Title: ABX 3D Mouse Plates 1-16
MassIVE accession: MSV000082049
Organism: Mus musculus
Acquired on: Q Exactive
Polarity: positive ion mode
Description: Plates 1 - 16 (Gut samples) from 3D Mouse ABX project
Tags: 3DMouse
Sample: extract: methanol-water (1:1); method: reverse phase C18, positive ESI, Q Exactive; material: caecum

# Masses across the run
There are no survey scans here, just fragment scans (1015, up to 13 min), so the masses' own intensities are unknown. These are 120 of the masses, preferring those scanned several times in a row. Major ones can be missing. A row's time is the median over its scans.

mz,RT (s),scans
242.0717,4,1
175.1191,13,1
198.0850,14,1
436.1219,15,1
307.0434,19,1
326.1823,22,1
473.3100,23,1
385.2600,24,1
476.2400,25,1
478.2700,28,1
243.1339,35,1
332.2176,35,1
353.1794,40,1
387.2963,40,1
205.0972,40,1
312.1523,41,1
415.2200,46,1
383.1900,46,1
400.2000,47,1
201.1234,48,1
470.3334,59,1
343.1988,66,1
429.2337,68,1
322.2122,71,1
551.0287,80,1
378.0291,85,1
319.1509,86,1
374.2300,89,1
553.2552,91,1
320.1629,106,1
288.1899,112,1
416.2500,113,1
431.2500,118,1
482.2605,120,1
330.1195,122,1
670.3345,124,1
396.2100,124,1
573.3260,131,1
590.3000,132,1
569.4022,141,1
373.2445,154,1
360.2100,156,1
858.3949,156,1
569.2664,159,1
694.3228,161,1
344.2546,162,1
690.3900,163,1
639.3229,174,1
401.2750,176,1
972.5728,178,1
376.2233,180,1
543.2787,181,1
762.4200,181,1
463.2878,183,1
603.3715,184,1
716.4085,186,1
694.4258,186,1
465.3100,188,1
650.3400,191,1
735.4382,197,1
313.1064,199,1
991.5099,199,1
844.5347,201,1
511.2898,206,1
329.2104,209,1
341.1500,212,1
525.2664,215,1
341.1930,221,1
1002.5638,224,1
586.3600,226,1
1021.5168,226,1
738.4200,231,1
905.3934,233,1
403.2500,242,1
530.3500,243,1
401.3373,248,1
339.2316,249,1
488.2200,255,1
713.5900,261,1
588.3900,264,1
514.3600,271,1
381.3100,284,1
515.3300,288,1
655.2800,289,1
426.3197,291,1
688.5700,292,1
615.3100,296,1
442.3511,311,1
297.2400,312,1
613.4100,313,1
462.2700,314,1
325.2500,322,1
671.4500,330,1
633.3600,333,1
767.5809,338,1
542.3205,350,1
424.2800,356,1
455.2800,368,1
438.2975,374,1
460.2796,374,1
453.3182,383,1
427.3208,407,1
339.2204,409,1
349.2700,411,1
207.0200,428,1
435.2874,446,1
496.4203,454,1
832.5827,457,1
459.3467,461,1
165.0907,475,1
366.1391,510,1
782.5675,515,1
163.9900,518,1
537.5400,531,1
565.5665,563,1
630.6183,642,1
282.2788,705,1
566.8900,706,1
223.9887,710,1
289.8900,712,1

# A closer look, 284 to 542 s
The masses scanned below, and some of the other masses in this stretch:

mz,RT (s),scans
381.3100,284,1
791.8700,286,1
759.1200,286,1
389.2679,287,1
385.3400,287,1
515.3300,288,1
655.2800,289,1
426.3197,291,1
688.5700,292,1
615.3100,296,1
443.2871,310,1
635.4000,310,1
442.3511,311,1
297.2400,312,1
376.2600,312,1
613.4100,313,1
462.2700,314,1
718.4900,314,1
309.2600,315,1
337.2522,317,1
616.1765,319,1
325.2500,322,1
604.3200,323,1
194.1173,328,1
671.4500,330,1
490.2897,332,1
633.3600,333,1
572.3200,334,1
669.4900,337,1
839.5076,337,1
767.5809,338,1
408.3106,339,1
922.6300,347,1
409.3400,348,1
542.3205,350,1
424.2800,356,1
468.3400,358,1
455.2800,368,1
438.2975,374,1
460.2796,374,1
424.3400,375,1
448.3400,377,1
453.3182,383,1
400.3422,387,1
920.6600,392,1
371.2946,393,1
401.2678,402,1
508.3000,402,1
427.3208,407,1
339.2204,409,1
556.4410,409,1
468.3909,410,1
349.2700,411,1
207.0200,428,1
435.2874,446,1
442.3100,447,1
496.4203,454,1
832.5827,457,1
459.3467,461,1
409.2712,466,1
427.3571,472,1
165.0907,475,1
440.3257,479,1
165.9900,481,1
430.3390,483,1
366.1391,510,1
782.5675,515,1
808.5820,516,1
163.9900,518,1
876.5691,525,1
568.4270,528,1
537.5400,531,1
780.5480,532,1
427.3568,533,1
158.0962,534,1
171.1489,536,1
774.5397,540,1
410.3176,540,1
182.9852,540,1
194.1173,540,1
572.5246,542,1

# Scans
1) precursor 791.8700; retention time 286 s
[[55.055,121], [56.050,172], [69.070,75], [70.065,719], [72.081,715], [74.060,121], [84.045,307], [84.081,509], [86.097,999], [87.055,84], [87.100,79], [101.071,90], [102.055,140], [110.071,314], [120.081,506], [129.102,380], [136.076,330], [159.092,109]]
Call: Low-mass fragments fit 159.092 C10H11N2+, 136.076 C8H10NO+, 120.081 C8H10N+, 102.055 C4H8NO2+, 101.071 C4H9N2O+, 87.055 C3H7N2O+, 86.097 C5H12N+, 84.081 C5H10N+, 84.045 C4H6NO+, 74.060 C3H8NO+, 72.081 C4H10N+, 70.065 C4H8N+, 69.070 C5H9+, 56.050 C3H6N+, 55.055 C4H7+. Possible markers: 136.076 (tyrosine immonium), 120.081 (phenylalanine immonium), 86.097 (leucine or isoleucine immonium). No formula scored well. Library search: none.

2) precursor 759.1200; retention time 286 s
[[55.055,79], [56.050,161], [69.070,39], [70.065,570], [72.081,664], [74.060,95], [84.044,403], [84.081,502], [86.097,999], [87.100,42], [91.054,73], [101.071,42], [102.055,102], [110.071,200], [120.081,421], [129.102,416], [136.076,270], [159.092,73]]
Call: Low-mass fragments fit 136.076 C8H10NO+, 120.081 C8H10N+, 110.071 C5H8N3+, 102.055 C4H8NO2+, 91.054 C7H7+, 86.097 C5H12N+, 84.081 C5H10N+, 84.044 C4H6NO+, 74.060 C3H8NO+, 72.081 C4H10N+, 70.065 C4H8N+, 56.050 C3H6N+, 55.055 C4H7+. Possible markers: 136.076 (tyrosine immonium), 120.081 (phenylalanine immonium), 110.071 (histidine immonium). Tentative formulas, best first: C25H31N2O25+ 0.17. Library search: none.

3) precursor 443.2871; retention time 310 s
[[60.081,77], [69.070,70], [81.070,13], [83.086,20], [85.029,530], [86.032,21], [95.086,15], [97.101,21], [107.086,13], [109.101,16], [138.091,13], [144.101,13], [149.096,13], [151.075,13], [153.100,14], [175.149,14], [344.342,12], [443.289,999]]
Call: Ion formula probably C26H39N2O4+. This scan alone may not settle the call.
Peak assignments:
60.081 C3H10N+
69.070 C5H9+
85.029 C4H5O2+
443.289 precursor

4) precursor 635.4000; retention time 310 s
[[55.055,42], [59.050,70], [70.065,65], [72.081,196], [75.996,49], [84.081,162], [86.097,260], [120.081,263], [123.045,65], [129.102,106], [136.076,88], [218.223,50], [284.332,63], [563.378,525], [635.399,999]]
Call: Low-mass fragments fit 136.076 C8H10NO+, 120.081 C8H10N+, 86.097 C5H12N+, 84.081 C5H10N+, 72.081 C4H10N+, 70.065 C4H8N+, 59.050 C3H7O+, 55.055 C4H7+. Possible markers: 136.076 (tyrosine immonium), 120.081 (phenylalanine immonium), 86.097 (leucine or isoleucine immonium). No formula scored well. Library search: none.

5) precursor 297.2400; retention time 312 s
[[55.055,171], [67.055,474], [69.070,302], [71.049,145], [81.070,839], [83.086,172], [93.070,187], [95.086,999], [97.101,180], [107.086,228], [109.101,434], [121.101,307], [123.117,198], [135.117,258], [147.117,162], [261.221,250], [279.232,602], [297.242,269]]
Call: Low-mass fragments fit 97.101 C7H13+, 95.086 C7H11+, 93.070 C7H9+, 83.086 C6H11+, 81.070 C6H9+, 71.049 C4H7O+, 69.070 C5H9+, 67.055 C5H7+, 55.055 C4H7+. No formula scored well. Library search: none.

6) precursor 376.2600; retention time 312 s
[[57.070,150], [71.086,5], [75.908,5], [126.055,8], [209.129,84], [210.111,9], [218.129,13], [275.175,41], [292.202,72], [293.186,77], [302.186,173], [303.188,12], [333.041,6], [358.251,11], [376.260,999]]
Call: [M+H]+ of C21H33N3O3, probably CC(C)(C)C(=O)Nc1cc(NC(=O)C(C)(C)C)cc(NC(=O)C(C)(C)C)c1. Likely class: Benzene and substituted derivatives.
Ranked candidates for C21H33N3O3 [M+H]+:
CC(C)(C)C(=O)Nc1cc(NC(=O)C(C)(C)C)cc(NC(=O)C(C)(C)C)c1 76%
something else 24%
Peak assignments:
57.070 C4H9+ (piece *C(C)(C)C)
126.055 C6H8NO2+
209.129 C11H17N2O2+
210.111 C11H16NO3+
218.129 C12H16N3O+
275.175 C16H23N2O2+ (piece *c1cc(NC(=O)C(C)(C)C)cc(NC(=O)C(C)(C)C)c1)
292.202 C16H26N3O2+ (piece *Nc1cc(NC(=O)C(C)(C)C)cc(NC(=O)C(C)(C)C)c1)
293.186 C16H25N2O3+ (C5H9N lost)
302.186 C17H24N3O2+ (C4H10O lost)
358.251 C21H32N3O2+ (H2O lost)
376.260 precursor

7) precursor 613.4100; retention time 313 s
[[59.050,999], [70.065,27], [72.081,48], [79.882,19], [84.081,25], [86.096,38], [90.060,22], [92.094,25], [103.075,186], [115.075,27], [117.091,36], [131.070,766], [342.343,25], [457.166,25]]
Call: Low-mass fragments fit 131.070 C6H11O3+, 59.050 C3H7O+. No formula scored well. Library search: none.

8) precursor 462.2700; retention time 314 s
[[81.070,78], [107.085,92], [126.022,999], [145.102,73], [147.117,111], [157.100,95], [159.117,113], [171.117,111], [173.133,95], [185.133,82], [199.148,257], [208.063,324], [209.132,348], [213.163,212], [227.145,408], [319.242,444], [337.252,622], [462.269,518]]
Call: Ion formula probably C26H40NO4S+.
Peak assignments:
81.070 C6H9+
107.085 C8H11+
126.022 C2H8NO3S+
145.102 C11H13+
147.117 C11H15+
157.100 C12H13+
159.117 C12H15+
171.117 C13H15+
173.133 C13H17+
185.133 C14H17+
199.148 C15H19+
208.063 C7H14NO4S+
209.132 C16H17+
213.163 C16H21+
319.242 C24H31+
337.252 C24H33O+
462.269 precursor

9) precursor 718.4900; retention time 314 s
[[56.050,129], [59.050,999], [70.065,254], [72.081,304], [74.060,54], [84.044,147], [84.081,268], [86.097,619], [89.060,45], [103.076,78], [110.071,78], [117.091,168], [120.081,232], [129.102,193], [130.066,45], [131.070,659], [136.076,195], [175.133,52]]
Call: Low-mass fragments fit 136.076 C8H10NO+, 131.070 C6H11O3+, 120.081 C8H10N+, 110.071 C5H8N3+, 103.076 C5H11O2+, 86.097 C5H12N+, 84.081 C5H10N+, 84.044 C4H6NO+, 74.060 C3H8NO+, 72.081 C4H10N+, 70.065 C4H8N+, 59.050 C3H7O+, 56.050 C3H6N+. Possible markers: 136.076 (tyrosine immonium), 120.081 (phenylalanine immonium), 86.097 (leucine or isoleucine immonium). No formula scored well. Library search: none.

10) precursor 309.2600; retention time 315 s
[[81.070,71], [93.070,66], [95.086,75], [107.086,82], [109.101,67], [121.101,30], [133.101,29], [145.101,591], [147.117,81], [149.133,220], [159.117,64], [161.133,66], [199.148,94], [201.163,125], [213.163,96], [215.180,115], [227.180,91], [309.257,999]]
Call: Low-mass fragments fit 149.133 C11H17+, 121.101 C9H13+, 109.101 C8H13+, 107.086 C8H11+, 95.086 C7H11+, 93.070 C7H9+, 81.070 C6H9+. No formula scored well. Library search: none.

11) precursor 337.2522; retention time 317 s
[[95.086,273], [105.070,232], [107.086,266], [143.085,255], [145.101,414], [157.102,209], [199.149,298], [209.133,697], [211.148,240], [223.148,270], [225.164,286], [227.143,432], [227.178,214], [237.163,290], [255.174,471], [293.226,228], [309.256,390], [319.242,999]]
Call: Ion formula probably C24H33O+. This scan alone may not settle the call.
Peak assignments:
95.086 C7H11+
105.070 C8H9+
107.086 C8H11+
143.085 C11H11+
145.101 C11H13+
157.102 C12H13+
199.149 C15H19+
209.133 C16H17+
211.148 C16H19+
223.148 C17H19+
225.164 C17H21+
227.143 C16H19O+
227.178 C17H23+
237.163 C18H21+
255.174 C18H23O+ (C6H10 lost)
293.226 C22H29+ (C2H4O lost)
309.256 C23H33+ (CO lost)
319.242 C24H31+ (H2O lost)

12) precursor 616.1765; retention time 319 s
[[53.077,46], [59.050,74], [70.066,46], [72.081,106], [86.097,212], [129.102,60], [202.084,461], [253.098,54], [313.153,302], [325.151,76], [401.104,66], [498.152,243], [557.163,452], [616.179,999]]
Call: Low-mass fragments fit 86.097 C5H12N+, 72.081 C4H10N+, 70.066 C4H8N+, 59.050 C3H7O+. Possible markers: 86.097 (leucine or isoleucine immonium). Tentative formulas, best first: C28H30N3O13+ 0.12. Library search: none.

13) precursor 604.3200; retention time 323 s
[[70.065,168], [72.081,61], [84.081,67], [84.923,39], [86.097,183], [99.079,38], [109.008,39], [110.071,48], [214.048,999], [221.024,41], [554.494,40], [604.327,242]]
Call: Ion formula probably C34H47NNaO7+. This scan alone may not settle the call.
Ranked candidates for C34H47NO7 [M+Na]+:
CC(CCC(=O)O)C1CCC2C3C(O)CC4CC(OC(=O)CC5C(=O)Nc6ccccc65)CCC4(C)C3CC(O)C12C (in silico) 11%
something else 89%
Peak assignments:
70.065 C4H8N+
72.081 C4H10N+
84.081 C5H10N+
86.097 C5H12N+
214.048 C10H9NNaO3+
604.327 precursor

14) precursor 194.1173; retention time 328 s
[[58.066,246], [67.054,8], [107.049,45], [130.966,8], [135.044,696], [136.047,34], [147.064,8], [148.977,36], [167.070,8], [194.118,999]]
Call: [M]+ of C11H16NO2; best candidate, uncertain: (4-carboxyphenyl)methyl-trimethylazanium, C[N+](C)(C)Cc1ccc(C(=O)O)cc1.
Ranked candidates for C11H16NO2 [M]+:
(4-carboxyphenyl)methyl-trimethylazanium, C[N+](C)(C)Cc1ccc(C(=O)O)cc1 58%
(3-carboxyphenyl)methyl-trimethylazanium, C[N+](C)(C)Cc1cccc(C(=O)O)c1 6%
something else 36%
Peak assignments:
58.066 C3H8N+
107.049 C7H7O+ (C4H9NO lost)
135.044 C8H7O2+ (C3H9N lost)
194.118 precursor

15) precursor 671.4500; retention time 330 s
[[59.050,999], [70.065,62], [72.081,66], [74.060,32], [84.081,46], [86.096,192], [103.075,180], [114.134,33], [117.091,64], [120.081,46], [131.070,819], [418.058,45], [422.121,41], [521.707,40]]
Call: Low-mass fragments fit 86.096 C5H12N+, 72.081 C4H10N+, 70.065 C4H8N+, 59.050 C3H7O+. Possible markers: 86.096 (leucine or isoleucine immonium). Tentative formulas, best first: C32H69N2O8P2+ 0.08. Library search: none.

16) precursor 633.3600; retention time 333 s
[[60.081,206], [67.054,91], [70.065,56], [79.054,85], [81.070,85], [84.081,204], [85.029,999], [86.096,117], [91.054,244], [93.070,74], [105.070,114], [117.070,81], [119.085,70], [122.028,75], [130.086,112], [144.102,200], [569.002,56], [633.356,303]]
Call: Ion formula probably C31H49N6O8+. The call may need more than this one scan.
Peak assignments:
60.081 C3H10N+
67.054 C5H7+
70.065 C4H8N+
79.054 C6H7+
81.070 C6H9+
84.081 C5H10N+
85.029 C4H5O2+
86.096 C5H12N+
91.054 C7H7+
93.070 C7H9+
105.070 C8H9+
117.070 C9H9+
119.085 C9H11+
130.086 C6H12NO2+
144.102 C7H14NO2+
633.356 precursor

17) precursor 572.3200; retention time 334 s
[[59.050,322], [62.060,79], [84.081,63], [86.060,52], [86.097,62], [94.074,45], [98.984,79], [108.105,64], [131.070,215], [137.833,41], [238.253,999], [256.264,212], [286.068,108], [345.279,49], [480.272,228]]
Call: Low-mass fragments fit 86.097 C5H12N+, 86.060 C4H8NO+, 84.081 C5H10N+, 62.060 C2H8NO+, 59.050 C3H7O+. Tentative formulas, best first: C32H46NO8+ 0.48; C25H51NO11P+ 0.26. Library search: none.

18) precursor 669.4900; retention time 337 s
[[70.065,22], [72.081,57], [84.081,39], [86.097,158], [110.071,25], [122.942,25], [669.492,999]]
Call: Tentative formulas, best first: C34H65N6O7+ 0.64. If right, neutral C34H64N6O7, [M+H]+. Assuming C34H65N6O7+: fragments: 110.071 C5H8N3+, 86.097 C5H12N+, 84.081 C5H10N+, 72.081 C4H10N+, 70.065 C4H8N+. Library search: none.

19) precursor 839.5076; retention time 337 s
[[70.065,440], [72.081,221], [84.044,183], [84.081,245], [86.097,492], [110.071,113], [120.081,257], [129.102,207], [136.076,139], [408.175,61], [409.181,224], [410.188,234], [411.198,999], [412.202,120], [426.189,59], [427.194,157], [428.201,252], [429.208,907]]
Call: Low-mass fragments fit 136.076 C8H10NO+, 120.081 C8H10N+, 110.071 C5H8N3+, 86.097 C5H12N+, 84.081 C5H10N+, 84.044 C4H6NO+, 72.081 C4H10N+, 70.065 C4H8N+. Possible markers: 120.081 (phenylalanine immonium), 86.097 (leucine or isoleucine immonium), 84.081 (lysine or pipecolate immonium). No formula scored well. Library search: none.

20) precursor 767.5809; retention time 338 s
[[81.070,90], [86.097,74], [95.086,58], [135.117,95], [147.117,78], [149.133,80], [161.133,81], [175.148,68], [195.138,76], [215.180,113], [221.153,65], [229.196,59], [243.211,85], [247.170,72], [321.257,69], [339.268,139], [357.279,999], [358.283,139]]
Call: [M+H]+ of C48H78O7; a weak lead is CC(CCC(=O)OC1CCC2(C)C(CCC3C2CC(O)C2(C)C(C(C)CCC(=O)O)CCC32)C1)C1CCC2C3CCC4CC(O)CCC4(C)C3CC(O)C12C or something close to it. Likely class: Steroids and steroid derivatives.
Peak assignments:
81.070 C6H9+
95.086 C7H11+
135.117 C10H15+
147.117 C11H15+
149.133 C11H17+
161.133 C12H17+
175.148 C13H19+
195.138 C12H19O2+
215.180 C16H23+
221.153 C14H21O2+
229.196 C17H25+
243.211 C18H27+
247.170 C16H23O2+
321.257 C24H33+
339.268 C24H35O+
357.279 C24H37O2+

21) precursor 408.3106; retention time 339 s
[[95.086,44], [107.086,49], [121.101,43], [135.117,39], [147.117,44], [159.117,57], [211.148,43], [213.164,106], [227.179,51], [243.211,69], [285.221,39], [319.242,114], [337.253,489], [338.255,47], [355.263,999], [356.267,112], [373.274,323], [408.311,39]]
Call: [M+NH4]+ of C24H38O4; a weak lead is 7alpha-hydroxy-3-oxo-5beta-cholan-24-oate, CC(CCC(=O)O)C1CCC2C3C(O)CC4CC(=O)CCC4(C)C3CCC12C or something close to it. Likely class: Steroids and steroid derivatives.
Peak assignments:
95.086 C7H11+
107.086 C8H11+
121.101 C9H13+
147.117 C11H15+
159.117 C12H15+
211.148 C16H19+
213.164 C16H21+
243.211 C18H27+
319.242 C24H31+
337.253 C24H33O+
355.263 C24H35O2+ (2 H2O + NH3 lost)
373.274 C24H37O3+ (H2O + NH3 lost)
408.311 precursor

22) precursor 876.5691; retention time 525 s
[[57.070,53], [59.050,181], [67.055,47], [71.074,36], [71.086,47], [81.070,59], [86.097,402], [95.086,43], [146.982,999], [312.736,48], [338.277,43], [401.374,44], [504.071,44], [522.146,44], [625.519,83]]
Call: Low-mass fragments fit 86.097 C5H12N+, 81.070 C6H9+, 59.050 C3H7O+, 57.070 C4H9+. Possible markers: 86.097 (leucine or isoleucine immonium). No formula scored well. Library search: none.

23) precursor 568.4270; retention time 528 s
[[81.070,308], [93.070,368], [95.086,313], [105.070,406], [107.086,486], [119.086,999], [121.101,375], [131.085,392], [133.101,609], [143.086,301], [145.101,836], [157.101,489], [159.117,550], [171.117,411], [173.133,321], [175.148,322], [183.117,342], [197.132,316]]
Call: Low-mass fragments fit 173.133 C13H17+, 171.117 C13H15+, 159.117 C12H15+, 157.101 C12H13+, 145.101 C11H13+, 143.086 C11H11+, 133.101 C10H13+, 131.085 C10H11+, 121.101 C9H13+, 119.086 C9H11+, 107.086 C8H11+, 105.070 C8H9+, 95.086 C7H11+, 93.070 C7H9+, 81.070 C6H9+. Tentative formulas, best first: C36H59NO2P+ 0.14. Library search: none.

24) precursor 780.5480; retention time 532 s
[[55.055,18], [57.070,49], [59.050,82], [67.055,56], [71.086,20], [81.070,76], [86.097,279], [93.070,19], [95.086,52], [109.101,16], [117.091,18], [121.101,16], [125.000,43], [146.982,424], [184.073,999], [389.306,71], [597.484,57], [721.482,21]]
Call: Tentatively the lipid PC 36:5 (C44H78NO8P, [M+H]+).
Peak assignments:
57.070 C4H9+
59.050 C3H7O+
67.055 C5H7+
81.070 C6H9+
86.097 C5H12N+
95.086 C7H11+
125.000 C2H6O4P+
184.073 C5H15NO4P+
389.306 C25H41O3+
597.484 C32H70O7P+

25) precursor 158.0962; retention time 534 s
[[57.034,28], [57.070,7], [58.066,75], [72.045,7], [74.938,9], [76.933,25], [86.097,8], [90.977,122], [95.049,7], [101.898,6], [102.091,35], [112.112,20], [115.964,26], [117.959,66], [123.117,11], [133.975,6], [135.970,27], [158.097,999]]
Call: Likely inorganic or metal-containing ion. This scan alone may not settle the call.

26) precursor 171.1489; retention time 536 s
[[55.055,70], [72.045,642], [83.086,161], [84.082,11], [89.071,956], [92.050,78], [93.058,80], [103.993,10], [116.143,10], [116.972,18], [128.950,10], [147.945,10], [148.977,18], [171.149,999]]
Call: Likely formula C9H18N2O ([M+H]+, ion C9H19N2O+).
Ranked candidates for C9H18N2O [M+H]+:
3-Cyclohexyl-1,1-dimethylurea, CN(C)C(=O)NC1CCCCC1 28%
something else 72%
Peak assignments:
55.055 C4H7+
72.045 C3H6NO+ (C6H13N lost)
83.086 C6H11+ (C3H8N2O lost)
89.071 C3H9N2O+ (C6H10 lost)
92.050 C6H6N+
171.149 precursor

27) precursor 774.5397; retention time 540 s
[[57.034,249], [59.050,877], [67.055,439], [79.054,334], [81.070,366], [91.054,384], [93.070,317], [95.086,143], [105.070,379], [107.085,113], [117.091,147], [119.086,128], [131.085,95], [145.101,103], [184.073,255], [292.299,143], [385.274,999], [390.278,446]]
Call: Ion formula probably C45H77NO7P+. Likely class: Glycerophospholipids. This scan alone may not settle the call.
Peak assignments:
57.034 C3H5O+
59.050 C3H7O+
67.055 C5H7+
79.054 C6H7+
81.070 C6H9+
91.054 C7H7+
93.070 C7H9+
95.086 C7H11+
105.070 C8H9+
107.085 C8H11+
117.091 C6H13O2+
119.086 C9H11+
131.085 C10H11+
145.101 C11H13+
184.073 C5H15NO4P+
292.299 C20H38N+
385.274 C25H37O3+

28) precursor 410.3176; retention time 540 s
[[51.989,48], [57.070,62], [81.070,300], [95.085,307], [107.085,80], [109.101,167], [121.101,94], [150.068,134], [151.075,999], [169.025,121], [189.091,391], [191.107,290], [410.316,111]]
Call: Low-mass fragments fit 121.101 C9H13+, 109.101 C8H13+, 107.085 C8H11+, 95.085 C7H11+, 81.070 C6H9+, 57.070 C4H9+. Tentative formulas, best first: C24H45NO2P+ 0.55. If right, neutral C24H44NO2P, [M+H]+. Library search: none. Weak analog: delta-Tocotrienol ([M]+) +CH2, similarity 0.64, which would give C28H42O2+.

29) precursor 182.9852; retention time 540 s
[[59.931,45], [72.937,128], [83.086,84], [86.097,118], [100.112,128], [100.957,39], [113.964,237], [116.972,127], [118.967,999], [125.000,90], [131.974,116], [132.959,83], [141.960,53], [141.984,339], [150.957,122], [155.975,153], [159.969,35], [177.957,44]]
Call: Likely inorganic or metal-containing ion.

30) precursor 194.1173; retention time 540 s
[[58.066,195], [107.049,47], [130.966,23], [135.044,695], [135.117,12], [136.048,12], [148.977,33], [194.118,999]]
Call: [M]+ of C11H16NO2; best candidate, uncertain: (4-carboxyphenyl)methyl-trimethylazanium, C[N+](C)(C)Cc1ccc(C(=O)O)cc1.
Ranked candidates for C11H16NO2 [M]+:
(4-carboxyphenyl)methyl-trimethylazanium, C[N+](C)(C)Cc1ccc(C(=O)O)cc1 58%
(3-carboxyphenyl)methyl-trimethylazanium, C[N+](C)(C)Cc1cccc(C(=O)O)c1 6%
something else 36%
Peak assignments:
58.066 C3H8N+
107.049 C7H7O+ (C4H9NO lost)
135.044 C8H7O2+ (C3H9N lost)
194.118 precursor

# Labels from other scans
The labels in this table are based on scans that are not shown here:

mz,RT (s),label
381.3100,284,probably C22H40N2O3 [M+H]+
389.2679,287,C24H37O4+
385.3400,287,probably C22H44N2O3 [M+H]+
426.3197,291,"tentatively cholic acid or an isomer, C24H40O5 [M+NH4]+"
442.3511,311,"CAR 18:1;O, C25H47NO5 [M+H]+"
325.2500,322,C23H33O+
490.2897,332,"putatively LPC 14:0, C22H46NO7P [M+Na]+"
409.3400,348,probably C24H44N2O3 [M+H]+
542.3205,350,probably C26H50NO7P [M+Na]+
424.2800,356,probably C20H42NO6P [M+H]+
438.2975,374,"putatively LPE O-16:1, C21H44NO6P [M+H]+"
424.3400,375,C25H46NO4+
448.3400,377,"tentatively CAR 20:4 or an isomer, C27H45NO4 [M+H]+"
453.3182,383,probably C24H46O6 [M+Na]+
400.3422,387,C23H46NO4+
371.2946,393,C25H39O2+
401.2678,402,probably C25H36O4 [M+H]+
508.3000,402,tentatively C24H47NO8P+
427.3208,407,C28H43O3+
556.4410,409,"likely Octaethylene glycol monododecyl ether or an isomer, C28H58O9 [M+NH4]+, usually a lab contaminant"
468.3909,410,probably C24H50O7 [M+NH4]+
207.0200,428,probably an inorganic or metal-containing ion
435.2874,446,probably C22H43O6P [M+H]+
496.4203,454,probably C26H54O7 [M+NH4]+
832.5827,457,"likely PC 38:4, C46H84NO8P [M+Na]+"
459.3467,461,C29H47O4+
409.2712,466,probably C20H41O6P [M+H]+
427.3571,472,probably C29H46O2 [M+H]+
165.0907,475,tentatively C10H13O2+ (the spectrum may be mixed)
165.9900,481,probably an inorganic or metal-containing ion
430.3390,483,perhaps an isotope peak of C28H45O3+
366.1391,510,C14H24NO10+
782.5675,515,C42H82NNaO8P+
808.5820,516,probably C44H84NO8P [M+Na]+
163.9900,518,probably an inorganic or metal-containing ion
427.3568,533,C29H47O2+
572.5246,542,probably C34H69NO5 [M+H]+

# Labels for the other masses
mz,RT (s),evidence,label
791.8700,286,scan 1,not assigned
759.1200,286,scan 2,not assigned
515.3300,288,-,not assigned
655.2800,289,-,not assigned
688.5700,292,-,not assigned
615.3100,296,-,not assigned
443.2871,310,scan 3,tentatively C26H39N2O4+
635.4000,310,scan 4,not assigned
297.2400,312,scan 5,not assigned
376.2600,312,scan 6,"likely CC(C)(C)C(=O)Nc1cc(NC(=O)C(C)(C)C)cc(NC(=O)C(C)(C)C)c1, C21H33N3O3 [M+H]+, usually a lab contaminant"
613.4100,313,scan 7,not assigned
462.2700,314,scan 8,tentatively C26H40NO4S+
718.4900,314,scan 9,not assigned
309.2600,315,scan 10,not assigned
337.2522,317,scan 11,tentatively C24H33O+
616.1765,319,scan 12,not assigned
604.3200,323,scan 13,tentatively C34H47NNaO7+
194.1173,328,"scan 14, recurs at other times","tentatively (4-carboxyphenyl)methyl-trimethylazanium, C11H16NO2 [M]+, usually a lab contaminant (perhaps background, or a peak's tail)"
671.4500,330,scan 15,not assigned
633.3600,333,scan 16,tentatively C31H49N6O8+
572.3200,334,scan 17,not assigned
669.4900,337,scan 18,not assigned
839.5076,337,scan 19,not assigned
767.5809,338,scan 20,"tentatively CC(CCC(=O)OC1CCC2(C)C(CCC3C2CC(O)C2(C)C(C(C)CCC(=O)O)CCC32)C1)C1CCC2C3CCC4CC(O)CCC4(C)C3CC(O)C12C or an isomer, C48H78O7 [M+H]+"
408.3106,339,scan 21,"tentatively 7alpha-hydroxy-3-oxo-5beta-cholan-24-oate or an isomer, C24H38O4 [M+NH4]+"
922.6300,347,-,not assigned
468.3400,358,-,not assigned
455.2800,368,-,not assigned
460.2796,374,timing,probably [M+Na]+ of the molecule that gives 438.2975 (putatively LPE O-16:1)
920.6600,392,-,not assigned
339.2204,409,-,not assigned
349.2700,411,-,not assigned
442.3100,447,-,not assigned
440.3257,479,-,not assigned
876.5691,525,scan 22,not assigned
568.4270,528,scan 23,not assigned
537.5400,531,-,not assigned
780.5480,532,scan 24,"tentatively PC 36:5, C44H78NO8P [M+H]+"
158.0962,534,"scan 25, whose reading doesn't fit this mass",not assigned
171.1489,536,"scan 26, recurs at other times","probably C9H18N2O [M+H]+ (perhaps background, or a peak's tail)"
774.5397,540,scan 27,tentatively C45H77NO7P+
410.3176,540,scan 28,not assigned
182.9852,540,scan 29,probably an inorganic or metal-containing ion
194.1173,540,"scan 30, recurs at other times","tentatively (4-carboxyphenyl)methyl-trimethylazanium, C11H16NO2 [M]+, usually a lab contaminant (perhaps background, or a peak's tail)"

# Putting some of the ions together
- At 374 s, 2 masses probably come from one molecule, putatively LPE O-16:1 (C21H44NO6P): 438.2975 [M+H]+ and 460.2796 [M+Na]+.